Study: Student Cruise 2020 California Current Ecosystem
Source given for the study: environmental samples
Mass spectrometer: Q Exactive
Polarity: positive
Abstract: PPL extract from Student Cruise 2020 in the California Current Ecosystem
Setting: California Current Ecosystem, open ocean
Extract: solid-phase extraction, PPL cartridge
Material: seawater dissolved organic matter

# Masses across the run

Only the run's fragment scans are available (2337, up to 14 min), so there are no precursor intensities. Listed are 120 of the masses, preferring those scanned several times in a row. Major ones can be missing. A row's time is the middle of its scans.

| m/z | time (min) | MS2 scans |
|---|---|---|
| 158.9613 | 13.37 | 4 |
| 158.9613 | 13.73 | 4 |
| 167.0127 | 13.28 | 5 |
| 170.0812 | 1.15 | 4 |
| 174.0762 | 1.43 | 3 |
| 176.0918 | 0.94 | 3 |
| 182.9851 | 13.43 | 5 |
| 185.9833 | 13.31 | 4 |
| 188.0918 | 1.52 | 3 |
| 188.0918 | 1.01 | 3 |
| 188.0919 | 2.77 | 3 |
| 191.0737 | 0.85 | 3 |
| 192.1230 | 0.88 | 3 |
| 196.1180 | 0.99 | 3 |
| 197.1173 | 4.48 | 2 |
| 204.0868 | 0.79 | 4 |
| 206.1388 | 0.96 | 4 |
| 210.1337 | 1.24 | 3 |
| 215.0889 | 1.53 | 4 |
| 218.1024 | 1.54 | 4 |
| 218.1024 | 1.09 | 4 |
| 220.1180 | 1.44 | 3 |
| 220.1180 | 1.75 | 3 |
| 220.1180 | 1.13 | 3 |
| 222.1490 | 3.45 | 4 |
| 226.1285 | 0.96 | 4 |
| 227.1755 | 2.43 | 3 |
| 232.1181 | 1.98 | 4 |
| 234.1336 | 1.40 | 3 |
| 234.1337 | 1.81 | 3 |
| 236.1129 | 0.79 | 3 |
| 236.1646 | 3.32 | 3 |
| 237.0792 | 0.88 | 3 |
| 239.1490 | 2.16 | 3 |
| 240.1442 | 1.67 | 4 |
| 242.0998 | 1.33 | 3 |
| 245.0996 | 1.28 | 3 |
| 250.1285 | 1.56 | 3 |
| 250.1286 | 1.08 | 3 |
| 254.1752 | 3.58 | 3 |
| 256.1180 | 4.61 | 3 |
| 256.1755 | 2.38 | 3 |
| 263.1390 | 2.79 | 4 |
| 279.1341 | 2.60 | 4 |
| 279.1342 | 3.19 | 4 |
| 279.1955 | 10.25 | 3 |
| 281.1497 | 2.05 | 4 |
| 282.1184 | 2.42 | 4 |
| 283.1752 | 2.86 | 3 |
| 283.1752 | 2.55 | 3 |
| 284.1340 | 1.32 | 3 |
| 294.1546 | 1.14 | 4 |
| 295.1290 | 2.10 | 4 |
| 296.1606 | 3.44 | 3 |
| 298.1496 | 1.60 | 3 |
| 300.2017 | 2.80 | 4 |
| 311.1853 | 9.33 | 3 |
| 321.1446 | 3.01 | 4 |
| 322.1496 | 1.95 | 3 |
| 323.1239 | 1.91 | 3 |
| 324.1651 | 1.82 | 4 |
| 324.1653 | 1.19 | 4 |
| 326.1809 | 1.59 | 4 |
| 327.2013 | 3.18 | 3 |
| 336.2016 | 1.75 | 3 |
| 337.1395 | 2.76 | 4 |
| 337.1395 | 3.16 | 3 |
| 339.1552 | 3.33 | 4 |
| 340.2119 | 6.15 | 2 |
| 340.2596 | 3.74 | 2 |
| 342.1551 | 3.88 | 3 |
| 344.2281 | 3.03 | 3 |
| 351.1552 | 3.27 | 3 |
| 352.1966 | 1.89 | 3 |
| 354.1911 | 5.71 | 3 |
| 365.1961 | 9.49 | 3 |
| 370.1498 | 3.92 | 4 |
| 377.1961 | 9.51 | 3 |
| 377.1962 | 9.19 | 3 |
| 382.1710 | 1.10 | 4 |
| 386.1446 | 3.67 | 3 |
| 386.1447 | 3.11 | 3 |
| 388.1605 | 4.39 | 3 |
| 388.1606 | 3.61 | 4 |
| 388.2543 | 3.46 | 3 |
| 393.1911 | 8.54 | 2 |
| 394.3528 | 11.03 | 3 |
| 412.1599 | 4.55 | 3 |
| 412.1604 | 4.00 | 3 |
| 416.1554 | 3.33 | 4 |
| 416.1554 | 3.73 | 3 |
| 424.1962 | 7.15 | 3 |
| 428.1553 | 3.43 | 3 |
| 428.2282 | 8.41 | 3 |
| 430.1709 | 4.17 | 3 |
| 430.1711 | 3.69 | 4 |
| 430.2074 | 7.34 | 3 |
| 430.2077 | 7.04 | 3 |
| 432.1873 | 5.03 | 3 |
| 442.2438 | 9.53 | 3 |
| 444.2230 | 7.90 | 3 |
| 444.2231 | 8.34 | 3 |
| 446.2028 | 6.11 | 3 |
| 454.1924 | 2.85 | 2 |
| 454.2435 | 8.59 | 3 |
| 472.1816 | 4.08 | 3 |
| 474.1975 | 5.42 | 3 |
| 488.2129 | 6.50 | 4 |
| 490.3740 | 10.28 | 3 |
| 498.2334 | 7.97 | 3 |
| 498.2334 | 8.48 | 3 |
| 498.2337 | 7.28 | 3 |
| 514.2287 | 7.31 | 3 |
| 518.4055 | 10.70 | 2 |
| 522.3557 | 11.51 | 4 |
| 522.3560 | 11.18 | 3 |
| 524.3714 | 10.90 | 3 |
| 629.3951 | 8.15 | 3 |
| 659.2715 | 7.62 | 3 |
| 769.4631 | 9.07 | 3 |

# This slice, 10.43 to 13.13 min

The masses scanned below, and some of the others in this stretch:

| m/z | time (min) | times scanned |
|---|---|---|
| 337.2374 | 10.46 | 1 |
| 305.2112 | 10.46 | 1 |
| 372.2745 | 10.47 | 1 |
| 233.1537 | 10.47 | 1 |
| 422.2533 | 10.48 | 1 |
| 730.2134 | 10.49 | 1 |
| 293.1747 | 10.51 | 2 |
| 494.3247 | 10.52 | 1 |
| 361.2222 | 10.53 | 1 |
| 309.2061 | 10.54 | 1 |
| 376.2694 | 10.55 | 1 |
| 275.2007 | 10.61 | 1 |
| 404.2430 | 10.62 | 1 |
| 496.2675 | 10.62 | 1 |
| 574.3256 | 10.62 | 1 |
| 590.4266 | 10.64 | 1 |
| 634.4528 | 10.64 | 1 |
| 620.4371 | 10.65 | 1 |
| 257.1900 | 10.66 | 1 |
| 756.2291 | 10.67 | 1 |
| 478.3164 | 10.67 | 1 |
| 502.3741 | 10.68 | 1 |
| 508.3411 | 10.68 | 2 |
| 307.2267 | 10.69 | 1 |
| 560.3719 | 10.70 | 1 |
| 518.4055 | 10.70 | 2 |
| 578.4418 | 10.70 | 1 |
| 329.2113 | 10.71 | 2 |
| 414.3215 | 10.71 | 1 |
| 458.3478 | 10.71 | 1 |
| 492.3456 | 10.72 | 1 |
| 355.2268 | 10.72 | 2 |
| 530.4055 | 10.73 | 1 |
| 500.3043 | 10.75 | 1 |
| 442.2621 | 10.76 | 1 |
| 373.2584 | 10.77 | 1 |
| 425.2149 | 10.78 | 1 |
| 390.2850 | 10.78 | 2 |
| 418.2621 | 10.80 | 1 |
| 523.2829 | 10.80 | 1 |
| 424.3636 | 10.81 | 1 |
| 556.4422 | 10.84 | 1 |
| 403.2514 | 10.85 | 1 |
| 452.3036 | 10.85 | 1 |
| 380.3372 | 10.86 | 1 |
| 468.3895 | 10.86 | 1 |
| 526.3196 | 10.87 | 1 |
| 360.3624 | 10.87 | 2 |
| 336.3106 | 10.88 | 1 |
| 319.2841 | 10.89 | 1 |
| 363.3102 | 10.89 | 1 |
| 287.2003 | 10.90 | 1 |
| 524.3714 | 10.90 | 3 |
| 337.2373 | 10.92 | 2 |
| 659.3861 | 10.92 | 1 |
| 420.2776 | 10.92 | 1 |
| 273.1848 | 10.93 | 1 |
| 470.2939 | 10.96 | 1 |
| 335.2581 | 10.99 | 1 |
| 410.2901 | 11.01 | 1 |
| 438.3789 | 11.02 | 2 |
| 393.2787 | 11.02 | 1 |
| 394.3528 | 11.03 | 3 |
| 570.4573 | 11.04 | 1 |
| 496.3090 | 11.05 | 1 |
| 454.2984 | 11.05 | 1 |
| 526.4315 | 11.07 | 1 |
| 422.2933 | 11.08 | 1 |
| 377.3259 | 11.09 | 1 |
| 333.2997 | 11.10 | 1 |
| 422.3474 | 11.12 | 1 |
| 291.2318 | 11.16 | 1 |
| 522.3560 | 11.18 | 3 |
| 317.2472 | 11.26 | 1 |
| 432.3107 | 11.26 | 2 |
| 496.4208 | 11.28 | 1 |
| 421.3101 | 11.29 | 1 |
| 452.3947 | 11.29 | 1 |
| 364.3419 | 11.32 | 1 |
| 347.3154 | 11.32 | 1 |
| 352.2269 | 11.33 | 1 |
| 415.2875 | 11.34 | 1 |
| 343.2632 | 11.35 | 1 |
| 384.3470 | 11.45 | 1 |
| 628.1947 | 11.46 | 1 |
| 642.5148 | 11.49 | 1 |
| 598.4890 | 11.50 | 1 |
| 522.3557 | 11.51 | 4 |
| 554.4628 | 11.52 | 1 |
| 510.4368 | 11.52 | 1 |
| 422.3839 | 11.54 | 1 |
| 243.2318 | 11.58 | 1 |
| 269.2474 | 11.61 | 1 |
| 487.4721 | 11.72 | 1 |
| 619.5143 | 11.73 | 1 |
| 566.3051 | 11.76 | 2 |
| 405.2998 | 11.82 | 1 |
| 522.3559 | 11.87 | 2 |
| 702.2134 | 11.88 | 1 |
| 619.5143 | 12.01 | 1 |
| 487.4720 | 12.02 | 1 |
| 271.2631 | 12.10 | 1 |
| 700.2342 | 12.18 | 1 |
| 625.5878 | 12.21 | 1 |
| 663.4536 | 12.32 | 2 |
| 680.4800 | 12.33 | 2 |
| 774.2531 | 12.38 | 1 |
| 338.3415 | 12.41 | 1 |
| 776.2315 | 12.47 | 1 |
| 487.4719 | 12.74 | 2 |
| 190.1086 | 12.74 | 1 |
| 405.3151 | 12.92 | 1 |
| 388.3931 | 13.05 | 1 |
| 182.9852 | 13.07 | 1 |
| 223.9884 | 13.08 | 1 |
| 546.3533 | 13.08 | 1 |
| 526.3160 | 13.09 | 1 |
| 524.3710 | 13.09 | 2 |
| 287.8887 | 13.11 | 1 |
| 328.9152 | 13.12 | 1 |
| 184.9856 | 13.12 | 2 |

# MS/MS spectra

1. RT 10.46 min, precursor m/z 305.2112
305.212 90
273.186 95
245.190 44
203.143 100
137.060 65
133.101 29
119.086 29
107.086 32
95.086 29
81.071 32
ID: Composition C19H29O3+; not identified further.
Peak assignments: 81.071 = C6H9+ | 95.086 = C7H11+ | 107.086 = C8H11+ | 119.086 = C9H11+ | 133.101 = C10H13+ | 137.060 = C8H9O2+ | 203.143 = C14H19O+ | 245.190 = C17H25O+ (loss of C2H4O2) | 273.186 = C18H25O2+ (loss of CH4O) | 305.212 = C19H29O3+ precursor

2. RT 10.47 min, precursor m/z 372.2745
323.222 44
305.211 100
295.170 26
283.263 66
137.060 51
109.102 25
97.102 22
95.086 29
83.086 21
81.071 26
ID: C20H38NO5+; most likely C20H34O5 as [M+NH4]+. No structure assigned.
Peak assignments: 81.071 = C6H9+ | 83.086 = C6H11+ | 95.086 = C7H11+ | 97.102 = C7H13+ | 109.102 = C8H13+ | 137.060 = C8H9O2+ | 283.263 = C18H35O2+ (loss of C2H3NO3) | 305.211 = C19H29O3+ | 323.222 = C19H31O4+

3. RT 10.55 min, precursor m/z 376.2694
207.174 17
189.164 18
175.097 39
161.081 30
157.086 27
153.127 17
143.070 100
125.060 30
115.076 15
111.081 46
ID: C19H38NO6+; most likely C19H34O6 as [M+NH4]+. No structure assigned. Class: Fatty Acyls.
Peak assignments: 111.081 = C7H11O+ | 115.076 = C6H11O2+ | 125.060 = C7H9O2+ | 143.070 = C7H11O3+ | 153.127 = C10H17O+ | 157.086 = C8H13O3+ | 161.081 = C7H13O4+ | 175.097 = C8H15O4+ | 189.164 = C14H21+

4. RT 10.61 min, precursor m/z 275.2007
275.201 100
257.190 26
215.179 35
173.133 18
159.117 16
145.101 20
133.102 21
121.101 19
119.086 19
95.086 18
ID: Composition C18H27O2+; not identified further.
Peak assignments: 95.086 = C7H11+ | 119.086 = C9H11+ | 121.101 = C9H13+ | 133.102 = C10H13+ | 145.101 = C11H13+ | 159.117 = C12H15+ | 173.133 = C13H17+ | 215.179 = C16H23+ (loss of C2H4O2) | 257.190 = C18H25O+ (loss of H2O) | 275.201 = C18H27O2+ precursor

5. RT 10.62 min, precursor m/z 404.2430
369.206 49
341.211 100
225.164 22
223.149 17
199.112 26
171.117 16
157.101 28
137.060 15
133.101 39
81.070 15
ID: Composition C23H34NO5+; not identified further.
Peak assignments: 81.070 = C6H9+ | 133.101 = C10H13+ | 137.060 = C8H9O2+ | 157.101 = C12H13+ | 171.117 = C13H15+ | 199.112 = C14H15O+ | 223.149 = C17H19+ | 225.164 = C17H21+ | 341.211 = C22H29O3+ (loss of CH5NO2) | 369.206 = C23H29O4+ (loss of H2O + NH3)

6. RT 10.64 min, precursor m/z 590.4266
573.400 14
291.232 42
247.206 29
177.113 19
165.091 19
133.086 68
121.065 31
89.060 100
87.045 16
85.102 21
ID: [M+NH4]+ of C31H56O9; a weak lead is CCCCCCCCCc1ccc(OCCOCCOCCOCCOCCOCCOCCOCCO)cc1 or something close to it. Class: Phenol ethers.
Peak assignments: 85.102 = C6H13+ | 87.045 = C4H7O2+ | 121.065 = C8H9O+ | 165.091 = C10H13O2+ | 247.206 = C17H27O+ | 291.232 = C19H31O2+
Candidates for C31H56O9 [M+NH4]+, with the chance of each: CCCCCCCCCc1ccc(OCCOCCOCCOCCOCCOCCOCCOCCO)cc1 0.30 | CCCCCCC(C)(C)c1ccc(OCCOCCOCCOCCOCCOCCOCCOCCO)cc1 0.20 | not listed 0.50

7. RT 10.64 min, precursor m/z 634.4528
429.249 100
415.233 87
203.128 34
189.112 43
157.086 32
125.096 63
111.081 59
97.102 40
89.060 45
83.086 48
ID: C33H64NO10+; most likely C33H60O10 as [M+NH4]+. No structure assigned.
Peak assignments: 83.086 = C6H11+ | 89.060 = C4H9O2+ | 97.102 = C7H13+ | 111.081 = C7H11O+ | 125.096 = C8H13O+ | 157.086 = C8H13O3+ | 189.112 = C9H17O4+ | 203.128 = C10H19O4+

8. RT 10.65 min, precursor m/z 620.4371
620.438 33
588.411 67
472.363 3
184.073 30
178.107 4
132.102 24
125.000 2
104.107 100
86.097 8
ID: Small ions: 132.102 C6H14NO2+, 104.107 C5H14NO+, 86.097 C5H12N+. Possible markers: 104.107 (choline). Candidate ion formulas, none certain: C32H62NO10+ 0.70. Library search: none.

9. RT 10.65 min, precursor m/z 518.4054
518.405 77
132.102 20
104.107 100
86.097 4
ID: [M+H]+ of C28H55NO7; a weak lead is LDGCC 18:0, CCCCCCCCCCCCCCCCCC(=O)OCC(O)COC(OCC[N+](C)(C)C)C(=O)[O-] or something close to it.
Peak assignments: 86.097 = C5H12N+ | 104.107 = C5H14NO+ | 132.102 = C6H14NO2+ | 518.405 = C28H56NO7+ precursor

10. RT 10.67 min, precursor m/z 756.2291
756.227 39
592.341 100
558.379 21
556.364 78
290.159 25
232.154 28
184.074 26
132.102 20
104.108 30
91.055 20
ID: Small ions: 132.102 C6H14NO2+, 104.108 C5H14NO+, 91.055 C7H7+. Possible markers: 104.108 (choline), 91.055 (benzyl or tropylium). Formula: undetermined. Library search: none.

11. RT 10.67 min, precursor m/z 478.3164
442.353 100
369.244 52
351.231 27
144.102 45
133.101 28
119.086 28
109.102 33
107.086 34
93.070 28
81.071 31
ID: Tentative composition C27H44NO6+.
Peak assignments: 81.071 = C6H9+ | 93.070 = C7H9+ | 107.086 = C8H11+ | 109.102 = C8H13+ | 119.086 = C9H11+ | 133.101 = C10H13+ | 369.244 = C24H33O3+

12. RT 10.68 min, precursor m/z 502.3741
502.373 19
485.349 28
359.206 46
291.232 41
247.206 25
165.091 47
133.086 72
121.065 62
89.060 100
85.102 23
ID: C27H52NO7+; most likely C27H48O7 as [M+NH4]+. No structure assigned. Class: Benzene and substituted derivatives.
Peak assignments: 85.102 = C6H13+ | 121.065 = C8H9O+ | 165.091 = C10H13O2+ | 247.206 = C17H27O+ | 485.349 = C27H49O7+ (loss of NH3) | 502.373 = C27H52NO7+ precursor
Candidates for C27H48O7 [M+NH4]+, with the chance of each: CCCCCCC(C)(C)c1ccc(OCCOCCOCCOCCOCCOCCO)cc1 0.21 | CCCCCCCCCc1ccc(OCCOCCOCCOCCOCCOCCO)cc1 0.14 | not listed 0.65

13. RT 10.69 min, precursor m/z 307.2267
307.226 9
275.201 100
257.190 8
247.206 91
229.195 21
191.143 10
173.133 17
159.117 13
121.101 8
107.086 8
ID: C19H31O3+; most likely C19H30O3 as [M+H]+. No structure assigned.
Peak assignments: 107.086 = C8H11+ | 121.101 = C9H13+ | 159.117 = C12H15+ | 173.133 = C13H17+ | 191.143 = C13H19O+ | 229.195 = C17H25+ (loss of C2H6O3) | 247.206 = C17H27O+ (loss of C2H4O2) | 257.190 = C18H25O+ | 275.201 = C18H27O2+ (loss of CH4O) | 307.226 = C19H31O3+ precursor

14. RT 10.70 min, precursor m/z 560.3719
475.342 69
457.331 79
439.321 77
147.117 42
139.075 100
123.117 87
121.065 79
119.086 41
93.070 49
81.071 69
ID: Small ions: 123.117 C9H15+, 121.065 C8H9O+, 119.086 C9H11+, 93.070 C7H9+, 81.071 C6H9+. Formula: undetermined. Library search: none.

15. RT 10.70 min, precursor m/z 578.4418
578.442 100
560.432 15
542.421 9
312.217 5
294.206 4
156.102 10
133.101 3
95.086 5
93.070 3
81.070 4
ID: Composition C34H60NO6+; not identified further.
Peak assignments: 81.070 = C6H9+ | 93.070 = C7H9+ | 95.086 = C7H11+ | 133.101 = C10H13+ | 156.102 = C8H14NO2+ | 294.206 = C17H28NO3+ | 542.421 = C34H56NO4+ (loss of 2 H2O) | 560.432 = C34H58NO5+ (loss of H2O) | 578.442 = C34H60NO6+ precursor

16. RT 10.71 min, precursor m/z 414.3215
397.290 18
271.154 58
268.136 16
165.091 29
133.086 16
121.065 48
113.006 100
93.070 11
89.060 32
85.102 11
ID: C23H44NO5+; most likely C23H40O5 as [M+NH4]+. No structure assigned.
Peak assignments: 85.102 = C6H13+ | 93.070 = C7H9+ | 121.065 = C8H9O+ | 165.091 = C10H13O2+ | 271.154 = C14H23O5+

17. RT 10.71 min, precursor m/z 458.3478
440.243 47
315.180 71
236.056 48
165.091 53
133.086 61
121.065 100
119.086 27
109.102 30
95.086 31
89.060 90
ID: C25H48NO6+; most likely C25H44O6 as [M+NH4]+. No structure assigned.
Peak assignments: 95.086 = C7H11+ | 109.102 = C8H13+ | 119.086 = C9H11+ | 121.065 = C8H9O+ | 165.091 = C10H13O2+
Candidates for C25H44O6 [M+NH4]+, with the chance of each: CCCCCCC(C)(C)c1ccc(OCCOCCOCCOCCOCCO)cc1 0.15 | CCCCCCCCCc1ccc(OCCOCCOCCOCCOCCO)cc1 0.12 | not listed 0.73

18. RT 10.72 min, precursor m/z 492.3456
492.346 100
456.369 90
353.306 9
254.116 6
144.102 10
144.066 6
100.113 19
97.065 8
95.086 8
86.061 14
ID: Small ions: 144.102 C7H14NO2+, 144.066 C6H10NO3+, 100.113 C6H14N+, 97.065 C6H9O+, 95.086 C7H11+, 86.061 C4H8NO+. Formula: undetermined. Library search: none.

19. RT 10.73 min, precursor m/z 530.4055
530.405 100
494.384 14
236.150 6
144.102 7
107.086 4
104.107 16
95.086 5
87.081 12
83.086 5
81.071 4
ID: Candidate ion formulas, none certain: C29H56NO7+ 0.77. Assuming C29H56NO7+: assigned ions: 494.384 C29H52NO5+, 236.150 C10H22NO5+, 144.102 C7H14NO2+, 107.086 C8H11+, 104.107 C5H14NO+, 95.086 C7H11+, 87.081 C5H11O+, 83.086 C6H11+, 81.071 C6H9+. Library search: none.

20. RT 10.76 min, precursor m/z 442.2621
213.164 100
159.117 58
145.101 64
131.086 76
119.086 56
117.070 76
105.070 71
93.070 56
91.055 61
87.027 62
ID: C23H40NO5S+; most likely C23H36O5S as [M+NH4]+. No structure assigned.
Peak assignments: 87.027 = C4H7S+ | 91.055 = C7H7+ | 93.070 = C7H9+ | 105.070 = C8H9+ | 117.070 = C9H9+ | 119.086 = C9H11+ | 131.086 = C10H11+ | 145.101 = C11H13+ | 159.117 = C12H15+ | 213.164 = C16H21+

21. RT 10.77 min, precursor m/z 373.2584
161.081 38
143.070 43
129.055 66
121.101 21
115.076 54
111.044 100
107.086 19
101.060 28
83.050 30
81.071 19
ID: C20H37O6+; most likely C20H36O6 as [M+H]+. No structure assigned. Class: Fatty Acyls.
Peak assignments: 81.071 = C6H9+ | 83.050 = C5H7O+ | 101.060 = C5H9O2+ | 107.086 = C8H11+ | 111.044 = C6H7O2+ | 115.076 = C6H11O2+ | 121.101 = C9H13+ | 129.055 = C6H9O3+ | 143.070 = C7H11O3+ | 161.081 = C7H13O4+

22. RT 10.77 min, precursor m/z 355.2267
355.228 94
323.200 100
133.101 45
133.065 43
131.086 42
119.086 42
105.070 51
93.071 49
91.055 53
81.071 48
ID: Composition C23H31O3+; not identified further.
Peak assignments: 81.071 = C6H9+ | 91.055 = C7H7+ | 93.071 = C7H9+ | 105.070 = C8H9+ | 119.086 = C9H11+ | 131.086 = C10H11+ | 133.065 = C9H9O+ | 133.101 = C10H13+ | 355.228 = C23H31O3+ precursor

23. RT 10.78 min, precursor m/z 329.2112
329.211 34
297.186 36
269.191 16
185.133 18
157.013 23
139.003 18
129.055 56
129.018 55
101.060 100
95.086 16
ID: Tentatively the lipid FA 20:7;O methyl ester (C21H28O3, [M+H]+).
Peak assignments: 95.086 = C7H11+ | 101.060 = C5H9O2+ | 129.055 = C6H9O3+ | 185.133 = C14H17+ | 269.191 = C19H25O+ (loss of C2H4O2) | 297.186 = C20H25O2+ (loss of CH4O) | 329.211 = C21H29O3+ precursor

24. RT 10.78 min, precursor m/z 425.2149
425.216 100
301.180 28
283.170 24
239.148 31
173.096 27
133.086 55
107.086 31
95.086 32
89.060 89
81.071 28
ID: C20H34NaO8+; most likely C20H34O8 as [M+Na]+. No structure assigned. This scan alone may not settle the call.
Peak assignments: 81.071 = C6H9+ | 89.060 = C4H9O2+ | 95.086 = C7H11+ | 107.086 = C8H11+ | 133.086 = C6H13O3+ | 173.096 = C12H13O+ | 283.170 = C19H23O2+ | 425.216 = C20H34NaO8+ precursor

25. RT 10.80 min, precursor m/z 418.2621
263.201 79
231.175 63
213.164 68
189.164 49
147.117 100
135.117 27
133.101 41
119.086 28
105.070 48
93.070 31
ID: Candidate ion formulas, none certain: C21H40NO5S+ 0.58; C24H37ClN3O+ 0.15. Top candidate: [M+H]+ of C21H39NO5S. Assuming C21H40NO5S+: fragment formulas: 263.201 C17H27O2+, 213.164 C16H21+, 189.164 C14H21+, 147.117 C11H15+, 135.117 C10H15+, 133.101 C10H13+, 119.086 C9H11+, 105.070 C8H9+, 93.070 C7H9+. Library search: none.

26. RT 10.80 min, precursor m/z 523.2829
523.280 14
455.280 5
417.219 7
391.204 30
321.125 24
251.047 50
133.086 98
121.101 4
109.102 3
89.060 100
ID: Small ions: 133.086 C6H13O3+, 89.060 C4H9O2+. Possible markers: 133.086 (polyethylene glycol unit), 89.060 (polyethylene glycol unit). Formula: undetermined. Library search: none.

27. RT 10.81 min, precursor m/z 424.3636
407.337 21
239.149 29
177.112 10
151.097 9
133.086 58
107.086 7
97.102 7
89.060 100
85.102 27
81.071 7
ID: [M+NH4]+ of C22H46O6; a weak lead is Laureth-5, CCCCCCCCCCCCOCCOCCOCCOCCOCCO or something close to it. Class: Organooxygen compounds.
Peak assignments: 81.071 = C6H9+ | 85.102 = C6H13+ | 97.102 = C7H13+ | 107.086 = C8H11+ | 151.097 = C6H15O4+

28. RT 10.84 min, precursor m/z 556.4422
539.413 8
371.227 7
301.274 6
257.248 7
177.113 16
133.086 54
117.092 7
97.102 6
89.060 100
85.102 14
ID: [M+NH4]+ of C28H58O9; a weak lead is Octaethylene glycol monododecyl ether, CCCCCCCCCCCCOCCOCCOCCOCCOCCOCCOCCOCCO or something close to it. Class: Organooxygen compounds.
Peak assignments: 85.102 = C6H13+ | 89.060 = C4H9O2+ | 97.102 = C7H13+ | 117.092 = C6H13O2+ | 133.086 = C6H13O3+ | 177.113 = C8H17O4+ | 257.248 = C16H33O2+ | 301.274 = C18H37O3+

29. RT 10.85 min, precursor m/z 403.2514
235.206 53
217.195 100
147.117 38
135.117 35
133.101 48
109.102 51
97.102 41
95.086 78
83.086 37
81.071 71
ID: Tentative composition C21H39O5S+. Another ion of the same compound would help confirm this.
Peak assignments: 81.071 = C6H9+ | 83.086 = C6H11+ | 95.086 = C7H11+ | 97.102 = C7H13+ | 109.102 = C8H13+ | 133.101 = C10H13+ | 135.117 = C10H15+ | 147.117 = C11H15+ | 217.195 = C16H25+ | 235.206 = C16H27O+

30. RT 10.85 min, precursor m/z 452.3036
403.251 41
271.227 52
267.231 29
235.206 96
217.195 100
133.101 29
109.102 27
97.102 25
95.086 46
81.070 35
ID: C22H46NO6S+; most likely C22H42O6S as [M+NH4]+. No structure assigned.
Peak assignments: 81.070 = C6H9+ | 95.086 = C7H11+ | 97.102 = C7H13+ | 109.102 = C8H13+ | 133.101 = C10H13+ | 217.195 = C16H25+ | 235.206 = C16H27O+ | 271.227 = C16H31O3+

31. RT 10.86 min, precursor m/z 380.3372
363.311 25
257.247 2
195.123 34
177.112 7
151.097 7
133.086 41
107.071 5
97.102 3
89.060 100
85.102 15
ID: [M+NH4]+ of C20H42O5; probably 3,6,9,12-Tetraoxatetracosan-1-ol, CCCCCCCCCCCCOCCOCCOCCOCCO or a near isomer. Class: Organooxygen compounds.
Peak assignments: 85.102 = C6H13+ | 107.071 = C4H11O3+ | 151.097 = C6H15O4+ | 195.123 = C8H19O5+

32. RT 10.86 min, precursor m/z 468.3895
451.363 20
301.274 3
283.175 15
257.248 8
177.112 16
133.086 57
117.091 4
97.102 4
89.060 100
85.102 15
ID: C24H54NO7+; most likely C24H50O7 as [M+NH4]+. No structure assigned. Class: Organooxygen compounds.
Peak assignments: 85.102 = C6H13+ | 97.102 = C7H13+ | 257.248 = C16H33O2+ | 283.175 = C12H27O7+
Candidates for C24H50O7 [M+NH4]+, with the chance of each: Hexaethylene glycol monododecyl ether, CCCCCCCCCCCCOCCOCCOCCOCCOCCOCCO 0.34 | CCCCCCCCCCC(C)OCCOCCOCCOCCOCCOCCO (in silico) 0.05 | not listed 0.61

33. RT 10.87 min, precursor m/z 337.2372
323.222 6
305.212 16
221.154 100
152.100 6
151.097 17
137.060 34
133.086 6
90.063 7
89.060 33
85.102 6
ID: C20H33O4+; most likely C20H32O4 as [M+H]+. No structure assigned.
Peak assignments: 85.102 = C6H13+ | 137.060 = C8H9O2+ | 151.097 = C6H15O4+ | 221.154 = C14H21O2+ | 305.212 = C19H29O3+ (loss of CH4O) | 323.222 = C19H31O4+ (loss of CH2)

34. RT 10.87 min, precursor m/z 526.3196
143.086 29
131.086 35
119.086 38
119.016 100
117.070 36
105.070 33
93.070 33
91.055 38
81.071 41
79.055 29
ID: Tentative composition C28H48NO6S+.
Peak assignments: 79.055 = C6H7+ | 81.071 = C6H9+ | 91.055 = C7H7+ | 93.070 = C7H9+ | 105.070 = C8H9+ | 117.070 = C9H9+ | 119.016 = C4H7O2S+ | 119.086 = C9H11+ | 131.086 = C10H11+ | 143.086 = C11H11+

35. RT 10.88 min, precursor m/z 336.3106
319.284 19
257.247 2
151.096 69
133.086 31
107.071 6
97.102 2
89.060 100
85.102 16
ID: [M+NH4]+ of C18H38O4; probably Triethylene Glycol Monododecyl Ether, CCCCCCCCCCCCOCCOCCOCCO or a near isomer. Class: Organooxygen compounds.
Peak assignments: 85.102 = C6H13+ | 107.071 = C4H11O3+ | 151.096 = C6H15O4+

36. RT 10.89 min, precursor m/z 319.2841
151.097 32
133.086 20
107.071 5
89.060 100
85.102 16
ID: Appears at about the same time as scan 35, and together they fit one molecule, C18H38O4, as [M+NH4]+ there and [M+H]+ here. C18H38O4, seen as [M+H]+. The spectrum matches Triethylene Glycol Monododecyl Ether, CCCCCCCCCCCCOCCOCCOCCO (MSI level 2). Branching and double-bond position are not determined by this spectrum.
Peak assignments: 85.102 = C6H13+ | 107.071 = C4H11O3+ | 151.097 = C6H15O4+

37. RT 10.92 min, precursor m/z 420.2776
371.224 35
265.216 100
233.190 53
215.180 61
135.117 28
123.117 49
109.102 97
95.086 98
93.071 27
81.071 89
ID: C21H42NO5S+; most likely C21H38O5S as [M+NH4]+. No structure assigned.
Peak assignments: 81.071 = C6H9+ | 93.071 = C7H9+ | 95.086 = C7H11+ | 109.102 = C8H13+ | 123.117 = C9H15+ | 135.117 = C10H15+ | 215.180 = C16H23+ | 265.216 = C17H29O2+

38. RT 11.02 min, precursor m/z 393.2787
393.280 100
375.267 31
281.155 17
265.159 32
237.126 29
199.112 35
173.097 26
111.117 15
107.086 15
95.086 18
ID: Composition C27H37O2+; not identified further.
Peak assignments: 95.086 = C7H11+ | 107.086 = C8H11+ | 111.117 = C8H15+ | 173.097 = C12H13O+ | 199.112 = C14H15O+ | 265.159 = C19H21O+ | 281.155 = C19H21O2+ | 393.280 = C27H37O2+ precursor

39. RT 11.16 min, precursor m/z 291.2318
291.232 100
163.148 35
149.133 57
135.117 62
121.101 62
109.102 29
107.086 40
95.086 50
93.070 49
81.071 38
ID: Composition C19H31O2+; not identified further.
Peak assignments: 81.071 = C6H9+ | 93.070 = C7H9+ | 95.086 = C7H11+ | 107.086 = C8H11+ | 109.102 = C8H13+ | 121.101 = C9H13+ | 135.117 = C10H15+ | 149.133 = C11H17+ | 163.148 = C12H19+ | 291.232 = C19H31O2+ precursor

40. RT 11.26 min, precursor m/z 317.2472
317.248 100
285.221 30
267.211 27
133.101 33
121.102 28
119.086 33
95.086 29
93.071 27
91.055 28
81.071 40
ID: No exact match. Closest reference: FA 20:5 ethyl ester ([M+H]+ 331.2632), shifted by -14.0157 (-CH2). Formula C21H32O2, [M+H]+. Most simply one CH2 fewer (demethylated form or lower homolog), position undetermined. The link is tentative.
Peak assignments: 81.071 = C6H9+ | 91.055 = C7H7+ | 93.071 = C7H9+ | 95.086 = C7H11+ | 119.086 = C9H11+ | 121.102 = C9H13+ | 133.101 = C10H13+ | 267.211 = C20H27+ | 285.221 = C20H29O+ (loss of CH4O) | 317.248 = C21H33O2+ precursor

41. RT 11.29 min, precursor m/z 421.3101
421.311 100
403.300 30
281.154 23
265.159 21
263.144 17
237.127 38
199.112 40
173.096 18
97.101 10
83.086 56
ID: Composition C29H41O2+; not identified further.
Peak assignments: 83.086 = C6H11+ | 97.101 = C7H13+ | 173.096 = C12H13O+ | 199.112 = C14H15O+ | 237.127 = C17H17O+ | 263.144 = C19H19O+ | 265.159 = C19H21O+ | 281.154 = C19H21O2+ | 403.300 = C29H39O+ (loss of H2O) | 421.311 = C29H41O2+ precursor

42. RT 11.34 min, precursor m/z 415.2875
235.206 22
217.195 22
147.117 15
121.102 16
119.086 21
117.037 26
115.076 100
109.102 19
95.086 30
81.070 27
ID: Tentative composition C23H43O4S+.
Peak assignments: 81.070 = C6H9+ | 95.086 = C7H11+ | 109.102 = C8H13+ | 115.076 = C6H11O2+ | 117.037 = C5H9OS+ | 119.086 = C9H11+ | 121.102 = C9H13+ | 147.117 = C11H15+ | 217.195 = C16H25+ | 235.206 = C16H27O+

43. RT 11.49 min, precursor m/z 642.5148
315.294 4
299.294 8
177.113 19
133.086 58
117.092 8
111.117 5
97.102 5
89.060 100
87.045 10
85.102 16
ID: C33H72NO10+; most likely C33H68O10 as [M+NH4]+. No structure assigned. Class: Organooxygen compounds.
Peak assignments: 85.102 = C6H13+ | 87.045 = C4H7O2+ | 89.060 = C4H9O2+ | 97.102 = C7H13+ | 111.117 = C8H15+ | 117.092 = C6H13O2+ | 133.086 = C6H13O3+ | 177.113 = C8H17O4+
Candidates for C33H68O10 [M+NH4]+, with the chance of each: CCCCCCCCCCCCCCCOCCOCCOCCOCCOCCOCCOCCOCCOCCO 0.51 | not listed 0.49

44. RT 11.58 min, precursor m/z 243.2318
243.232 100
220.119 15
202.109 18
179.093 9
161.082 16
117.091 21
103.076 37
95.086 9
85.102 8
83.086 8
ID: C15H31O2+; most likely C15H30O2 as [M+H]+. No structure assigned. Class: Fatty Acyls.
Peak assignments: 83.086 = C6H11+ | 85.102 = C6H13+ | 95.086 = C7H11+ | 103.076 = C5H11O2+ | 117.091 = C6H13O2+ | 243.232 = C15H31O2+ precursor
Candidates for C15H30O2 [M+H]+, with the chance of each: Methyl tetradecanoate, CCCCCCCCCCCCCC(=O)OC 0.13 | not listed 0.87

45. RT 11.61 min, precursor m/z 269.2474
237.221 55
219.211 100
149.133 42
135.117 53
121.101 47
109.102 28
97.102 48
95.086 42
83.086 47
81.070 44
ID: Composition C17H33O2+; not identified further. Class: Fatty Acyls.
Peak assignments: 81.070 = C6H9+ | 83.086 = C6H11+ | 95.086 = C7H11+ | 97.102 = C7H13+ | 109.102 = C8H13+ | 121.101 = C9H13+ | 135.117 = C10H15+ | 219.211 = C16H27+ | 237.221 = C16H29O+ (loss of CH4O)

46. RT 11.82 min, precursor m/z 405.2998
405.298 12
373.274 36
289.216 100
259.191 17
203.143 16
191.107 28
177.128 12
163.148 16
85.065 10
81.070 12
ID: C25H41O4+; most likely C25H40O4 as [M+H]+. No structure assigned.
Peak assignments: 81.070 = C6H9+ | 85.065 = C5H9O+ | 163.148 = C12H19+ | 177.128 = C12H17O+ | 191.107 = C12H15O2+ | 203.143 = C14H19O+ | 259.191 = C14H27O4+ | 289.216 = C19H29O2+ | 405.298 = C25H41O4+ precursor

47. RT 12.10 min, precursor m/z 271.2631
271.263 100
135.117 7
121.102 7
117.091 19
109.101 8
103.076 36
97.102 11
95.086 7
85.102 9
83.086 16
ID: C17H35O2+; most likely C17H34O2 as [M+H]+. No structure assigned.
Peak assignments: 83.086 = C6H11+ | 85.102 = C6H13+ | 95.086 = C7H11+ | 97.102 = C7H13+ | 103.076 = C5H11O2+ | 109.101 = C8H13+ | 117.091 = C6H13O2+ | 121.102 = C9H13+ | 135.117 = C10H15+ | 271.263 = C17H35O2+ precursor

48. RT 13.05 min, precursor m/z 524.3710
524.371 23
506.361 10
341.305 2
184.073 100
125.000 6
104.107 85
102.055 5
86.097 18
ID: lysophosphatidylcholine; LPC 18:0; C26H54NO7P; [M+H]+.
Peak assignments: 86.097 = C5H12N+ | 102.055 = C4H8NO2+ | 104.107 = C5H14NO+ | 125.000 = C2H6O4P+ | 184.073 = C5H15NO4P+ | 506.361 = C26H53NO6P+ (loss of H2O) | 524.371 = C26H55NO7P+ precursor

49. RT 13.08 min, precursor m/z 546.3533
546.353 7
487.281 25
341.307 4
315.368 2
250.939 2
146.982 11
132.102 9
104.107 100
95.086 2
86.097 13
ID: Appears at about the same time as scan 48, and together they fit one molecule, C26H54NO7P, as [M+H]+ there and [M+Na]+ here. LPC 18:0, C26H54NO7P, [M+Na]+ (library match). The spectrum gives chain length, not branching or attachment site. Class: lysophosphatidylcholine.
Peak assignments: 86.097 = C5H12N+ | 95.086 = C7H11+ | 104.107 = C5H14NO+ | 146.982 = C2H5NaO4P+ | 341.307 = C21H41O3+ | 487.281 = C23H45NaO7P+ (loss of C3H9N) | 546.353 = C26H54NNaO7P+ precursor

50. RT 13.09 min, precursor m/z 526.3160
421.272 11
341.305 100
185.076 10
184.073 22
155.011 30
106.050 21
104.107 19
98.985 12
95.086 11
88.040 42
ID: Tentatively the lipid LPS 18:0 (C24H48NO9P, [M+H]+).
Peak assignments: 88.040 = C3H6NO2+ | 95.086 = C7H11+ | 98.985 = H4O4P+ | 104.107 = C5H14NO+ | 106.050 = C3H8NO3+ | 155.011 = C3H8O5P+ | 184.073 = C5H15NO4P+ | 341.305 = C21H41O3+ | 421.272 = C21H42O6P+

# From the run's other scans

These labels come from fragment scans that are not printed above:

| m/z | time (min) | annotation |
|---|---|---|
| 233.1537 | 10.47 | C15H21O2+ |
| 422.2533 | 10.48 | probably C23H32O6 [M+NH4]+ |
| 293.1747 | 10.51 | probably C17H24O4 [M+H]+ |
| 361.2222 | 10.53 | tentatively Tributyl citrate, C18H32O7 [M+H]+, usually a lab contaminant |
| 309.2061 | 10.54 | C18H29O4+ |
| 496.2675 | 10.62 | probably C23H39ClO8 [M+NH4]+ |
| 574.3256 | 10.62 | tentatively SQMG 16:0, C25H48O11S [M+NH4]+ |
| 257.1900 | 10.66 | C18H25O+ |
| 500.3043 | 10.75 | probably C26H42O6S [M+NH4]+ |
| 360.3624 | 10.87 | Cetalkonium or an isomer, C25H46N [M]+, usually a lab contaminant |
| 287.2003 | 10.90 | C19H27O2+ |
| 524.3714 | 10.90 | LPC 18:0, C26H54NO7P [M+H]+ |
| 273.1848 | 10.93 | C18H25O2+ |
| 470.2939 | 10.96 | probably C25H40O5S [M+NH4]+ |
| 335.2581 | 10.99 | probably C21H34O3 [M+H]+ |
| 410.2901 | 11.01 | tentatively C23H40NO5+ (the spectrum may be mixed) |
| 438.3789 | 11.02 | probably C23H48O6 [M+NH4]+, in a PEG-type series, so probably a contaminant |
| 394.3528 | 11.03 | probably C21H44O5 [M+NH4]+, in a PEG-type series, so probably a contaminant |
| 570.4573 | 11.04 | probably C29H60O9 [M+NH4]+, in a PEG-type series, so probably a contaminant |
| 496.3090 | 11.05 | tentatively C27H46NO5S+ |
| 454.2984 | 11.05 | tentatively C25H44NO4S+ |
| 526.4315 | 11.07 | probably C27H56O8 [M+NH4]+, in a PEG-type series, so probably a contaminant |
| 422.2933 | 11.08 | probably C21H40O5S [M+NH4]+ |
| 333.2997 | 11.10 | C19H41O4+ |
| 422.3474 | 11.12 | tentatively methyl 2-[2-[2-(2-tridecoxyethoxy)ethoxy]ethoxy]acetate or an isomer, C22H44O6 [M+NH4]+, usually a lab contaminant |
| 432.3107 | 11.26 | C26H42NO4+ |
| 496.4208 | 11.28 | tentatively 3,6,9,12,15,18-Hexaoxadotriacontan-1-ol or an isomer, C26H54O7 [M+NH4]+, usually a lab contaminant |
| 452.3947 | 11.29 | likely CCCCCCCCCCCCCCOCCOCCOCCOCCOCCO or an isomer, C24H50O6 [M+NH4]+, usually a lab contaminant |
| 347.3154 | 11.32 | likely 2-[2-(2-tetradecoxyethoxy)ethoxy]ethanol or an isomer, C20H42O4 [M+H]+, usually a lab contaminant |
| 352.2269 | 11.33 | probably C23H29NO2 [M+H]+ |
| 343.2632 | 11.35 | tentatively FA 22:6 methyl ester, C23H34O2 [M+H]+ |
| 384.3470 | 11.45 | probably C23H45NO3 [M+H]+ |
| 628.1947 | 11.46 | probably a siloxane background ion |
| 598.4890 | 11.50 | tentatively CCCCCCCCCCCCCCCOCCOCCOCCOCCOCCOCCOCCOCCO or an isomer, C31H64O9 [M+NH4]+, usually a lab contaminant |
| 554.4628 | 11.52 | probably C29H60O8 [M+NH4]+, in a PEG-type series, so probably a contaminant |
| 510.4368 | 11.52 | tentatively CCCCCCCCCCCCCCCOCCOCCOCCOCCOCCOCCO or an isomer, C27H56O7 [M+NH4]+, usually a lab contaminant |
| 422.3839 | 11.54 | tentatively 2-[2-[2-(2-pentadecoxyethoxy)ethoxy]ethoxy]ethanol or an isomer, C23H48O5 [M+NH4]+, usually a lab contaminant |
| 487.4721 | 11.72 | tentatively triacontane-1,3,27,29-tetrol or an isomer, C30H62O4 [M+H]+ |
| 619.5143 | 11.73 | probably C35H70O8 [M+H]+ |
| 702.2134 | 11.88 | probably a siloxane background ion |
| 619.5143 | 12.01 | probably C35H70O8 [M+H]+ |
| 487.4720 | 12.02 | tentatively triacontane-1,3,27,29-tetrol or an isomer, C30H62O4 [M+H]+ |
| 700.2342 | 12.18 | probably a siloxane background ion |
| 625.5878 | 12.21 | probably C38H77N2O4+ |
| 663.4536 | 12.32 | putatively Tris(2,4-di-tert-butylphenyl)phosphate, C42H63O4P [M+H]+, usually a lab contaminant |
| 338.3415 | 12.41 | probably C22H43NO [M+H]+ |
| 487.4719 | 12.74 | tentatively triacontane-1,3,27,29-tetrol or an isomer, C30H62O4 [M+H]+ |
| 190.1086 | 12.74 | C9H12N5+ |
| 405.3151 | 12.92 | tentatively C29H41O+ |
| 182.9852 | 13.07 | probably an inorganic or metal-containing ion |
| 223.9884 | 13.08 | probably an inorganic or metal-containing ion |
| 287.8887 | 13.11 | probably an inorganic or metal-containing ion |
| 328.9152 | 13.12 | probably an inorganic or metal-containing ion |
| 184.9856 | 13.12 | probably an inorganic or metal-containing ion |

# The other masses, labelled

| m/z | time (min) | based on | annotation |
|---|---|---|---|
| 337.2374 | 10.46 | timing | probably [M+H-H2O]+ of the molecule that gives 372.2745 (C20H34O5) |
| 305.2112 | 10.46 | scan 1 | C19H29O3+ |
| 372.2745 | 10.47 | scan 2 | probably C20H34O5 [M+NH4]+ |
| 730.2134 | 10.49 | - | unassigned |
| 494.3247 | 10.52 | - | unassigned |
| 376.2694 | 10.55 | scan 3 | probably C19H34O6 [M+NH4]+ |
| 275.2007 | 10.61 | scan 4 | C18H27O2+ |
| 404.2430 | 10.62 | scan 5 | C23H34NO5+ |
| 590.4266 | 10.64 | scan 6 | tentatively CCCCCCCCCc1ccc(OCCOCCOCCOCCOCCOCCOCCOCCO)cc1 or an isomer, C31H56O9 [M+NH4]+, usually a lab contaminant |
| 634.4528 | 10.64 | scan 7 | probably C33H60O10 [M+NH4]+, in a PEG-type series, so probably a contaminant |
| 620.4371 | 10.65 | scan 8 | unassigned |
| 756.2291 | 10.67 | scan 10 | unassigned |
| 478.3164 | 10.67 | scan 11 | tentatively C27H44NO6+ |
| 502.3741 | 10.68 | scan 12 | probably C27H48O7 [M+NH4]+, in a PEG-type series, so probably a contaminant |
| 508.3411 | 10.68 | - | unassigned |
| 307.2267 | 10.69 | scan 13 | probably C19H30O3 [M+H]+ |
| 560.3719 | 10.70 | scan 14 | unassigned |
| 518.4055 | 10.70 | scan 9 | tentatively LDGCC 18:0 or an isomer, C28H55NO7 [M+H]+ |
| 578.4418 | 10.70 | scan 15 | C34H60NO6+ |
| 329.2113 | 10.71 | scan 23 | tentatively FA 20:7;O methyl ester, C21H28O3 [M+H]+ |
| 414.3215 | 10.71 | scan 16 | probably C23H40O5 [M+NH4]+, in a PEG-type series, so probably a contaminant |
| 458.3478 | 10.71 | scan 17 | probably C25H44O6 [M+NH4]+, in a PEG-type series, so probably a contaminant |
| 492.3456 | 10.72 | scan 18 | unassigned |
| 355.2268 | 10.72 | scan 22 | C23H31O3+ |
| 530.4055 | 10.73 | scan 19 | unassigned |
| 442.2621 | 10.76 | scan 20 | probably C23H36O5S [M+NH4]+ |
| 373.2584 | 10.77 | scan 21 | probably C20H36O6 [M+H]+ |
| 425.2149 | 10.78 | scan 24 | probably C20H34O8 [M+Na]+ |
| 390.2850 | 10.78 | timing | probably [M+NH4]+ of the molecule that gives 373.2584 (C20H36O6) |
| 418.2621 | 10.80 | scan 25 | unassigned |
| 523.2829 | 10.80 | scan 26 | unassigned |
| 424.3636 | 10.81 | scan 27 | tentatively Laureth-5 or an isomer, C22H46O6 [M+NH4]+, usually a lab contaminant |
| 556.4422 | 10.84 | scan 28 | tentatively Octaethylene glycol monododecyl ether or an isomer, C28H58O9 [M+NH4]+, usually a lab contaminant |
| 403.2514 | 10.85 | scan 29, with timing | probably [M+H]+ of the molecule that gives 420.2776 (C21H38O5S) |
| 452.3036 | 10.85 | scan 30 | probably C22H42O6S [M+NH4]+ |
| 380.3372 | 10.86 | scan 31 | likely 3,6,9,12-Tetraoxatetracosan-1-ol or an isomer, C20H42O5 [M+NH4]+, usually a lab contaminant |
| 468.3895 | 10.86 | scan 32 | probably C24H50O7 [M+NH4]+ |
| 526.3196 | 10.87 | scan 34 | tentatively C28H48NO6S+ |
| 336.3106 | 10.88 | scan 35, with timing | probably [M+NH4]+ of the molecule that gives 319.2841 (putatively Triethylene Glycol Monododecyl Ether or an isomer), usually a lab contaminant |
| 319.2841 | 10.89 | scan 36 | putatively Triethylene Glycol Monododecyl Ether or an isomer, C18H38O4 [M+H]+, usually a lab contaminant |
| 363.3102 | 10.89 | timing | probably [M+H]+ of the molecule that gives 380.3372 (likely 3,6,9,12-Tetraoxatetracosan-1-ol or an isomer), usually a lab contaminant |
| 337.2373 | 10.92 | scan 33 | probably C20H32O4 [M+H]+ |
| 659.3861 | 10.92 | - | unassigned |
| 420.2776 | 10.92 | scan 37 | probably C21H38O5S [M+NH4]+ |
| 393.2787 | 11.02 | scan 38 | C27H37O2+ |
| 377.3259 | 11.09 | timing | probably [M+H]+ of the molecule that gives 394.3528 (C21H44O5), in a PEG-type series, so probably a contaminant |
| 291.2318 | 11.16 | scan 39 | C19H31O2+ |
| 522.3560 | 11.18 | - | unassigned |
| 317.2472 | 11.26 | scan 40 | probably C21H32O2 [M+H]+ |
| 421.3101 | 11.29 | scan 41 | C29H41O2+ |
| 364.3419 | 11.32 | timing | probably [M+NH4]+ of the molecule that gives 347.3154 (likely 2-[2-(2-tetradecoxyethoxy)ethoxy]ethanol or an isomer), usually a lab contaminant |
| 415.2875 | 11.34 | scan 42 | tentatively C23H43O4S+ |
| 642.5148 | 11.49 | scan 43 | probably C33H68O10 [M+NH4]+, in a PEG-type series, so probably a contaminant |
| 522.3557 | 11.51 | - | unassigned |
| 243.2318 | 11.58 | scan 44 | probably C15H30O2 [M+H]+ |
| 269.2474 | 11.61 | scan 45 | C17H33O2+ |
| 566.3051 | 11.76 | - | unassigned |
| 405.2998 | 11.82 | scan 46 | probably C25H40O4 [M+H]+ |
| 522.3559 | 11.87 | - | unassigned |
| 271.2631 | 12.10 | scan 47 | probably C17H34O2 [M+H]+ |
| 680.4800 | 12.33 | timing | probably [M+NH4]+ of the molecule that gives 663.4536 (putatively Tris(2,4-di-tert-butylphenyl)phosphate), usually a lab contaminant |
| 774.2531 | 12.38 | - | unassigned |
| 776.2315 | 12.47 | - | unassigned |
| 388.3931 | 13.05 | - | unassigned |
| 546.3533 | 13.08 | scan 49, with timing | probably [M+Na]+ of the molecule that gives 524.3710 (LPC 18:0) |
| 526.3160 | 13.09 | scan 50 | tentatively LPS 18:0, C24H48NO9P [M+H]+ |
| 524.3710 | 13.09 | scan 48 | LPC 18:0, C26H54NO7P [M+H]+ |

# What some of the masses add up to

- At 10.47 min, 2 masses probably come from one molecule, C20H34O5: 372.2745 [M+NH4]+ and 337.2374 [M+H-H2O]+.
- At 10.77 min, 2 masses probably come from one molecule, C20H36O6: 373.2584 [M+H]+ and 390.2850 [M+NH4]+.
- At 10.86 min, 2 masses probably come from one molecule, likely 3,6,9,12-Tetraoxatetracosan-1-ol or an isomer (C20H42O5), usually a lab contaminant: 380.3372 [M+NH4]+ and 363.3102 [M+H]+.
- At 10.89 min, 2 masses probably come from one molecule, putatively Triethylene Glycol Monododecyl Ether or an isomer (C18H38O4), usually a lab contaminant: 319.2841 [M+H]+ and 336.3106 [M+NH4]+.
- At 10.92 min, 2 masses probably come from one molecule, C21H38O5S: 420.2776 [M+NH4]+ and 403.2514 [M+H]+.
- At 11.03 min, 2 masses probably come from one molecule, C21H44O5, in a PEG-type series, so probably a contaminant: 394.3528 [M+NH4]+ and 377.3259 [M+H]+.
- At 11.32 min, 2 masses probably come from one molecule, likely 2-[2-(2-tetradecoxyethoxy)ethoxy]ethanol or an isomer (C20H42O4), usually a lab contaminant: 347.3154 [M+H]+ and 364.3419 [M+NH4]+.
- At 12.32 min, 2 masses probably come from one molecule, putatively Tris(2,4-di-tert-butylphenyl)phosphate (C42H63O4P), usually a lab contaminant: 663.4536 [M+H]+ and 680.4800 [M+NH4]+.
- At 13.09 min, 2 masses probably come from one molecule, LPC 18:0 (C26H54NO7P): 524.3710 [M+H]+ and 546.3533 [M+Na]+.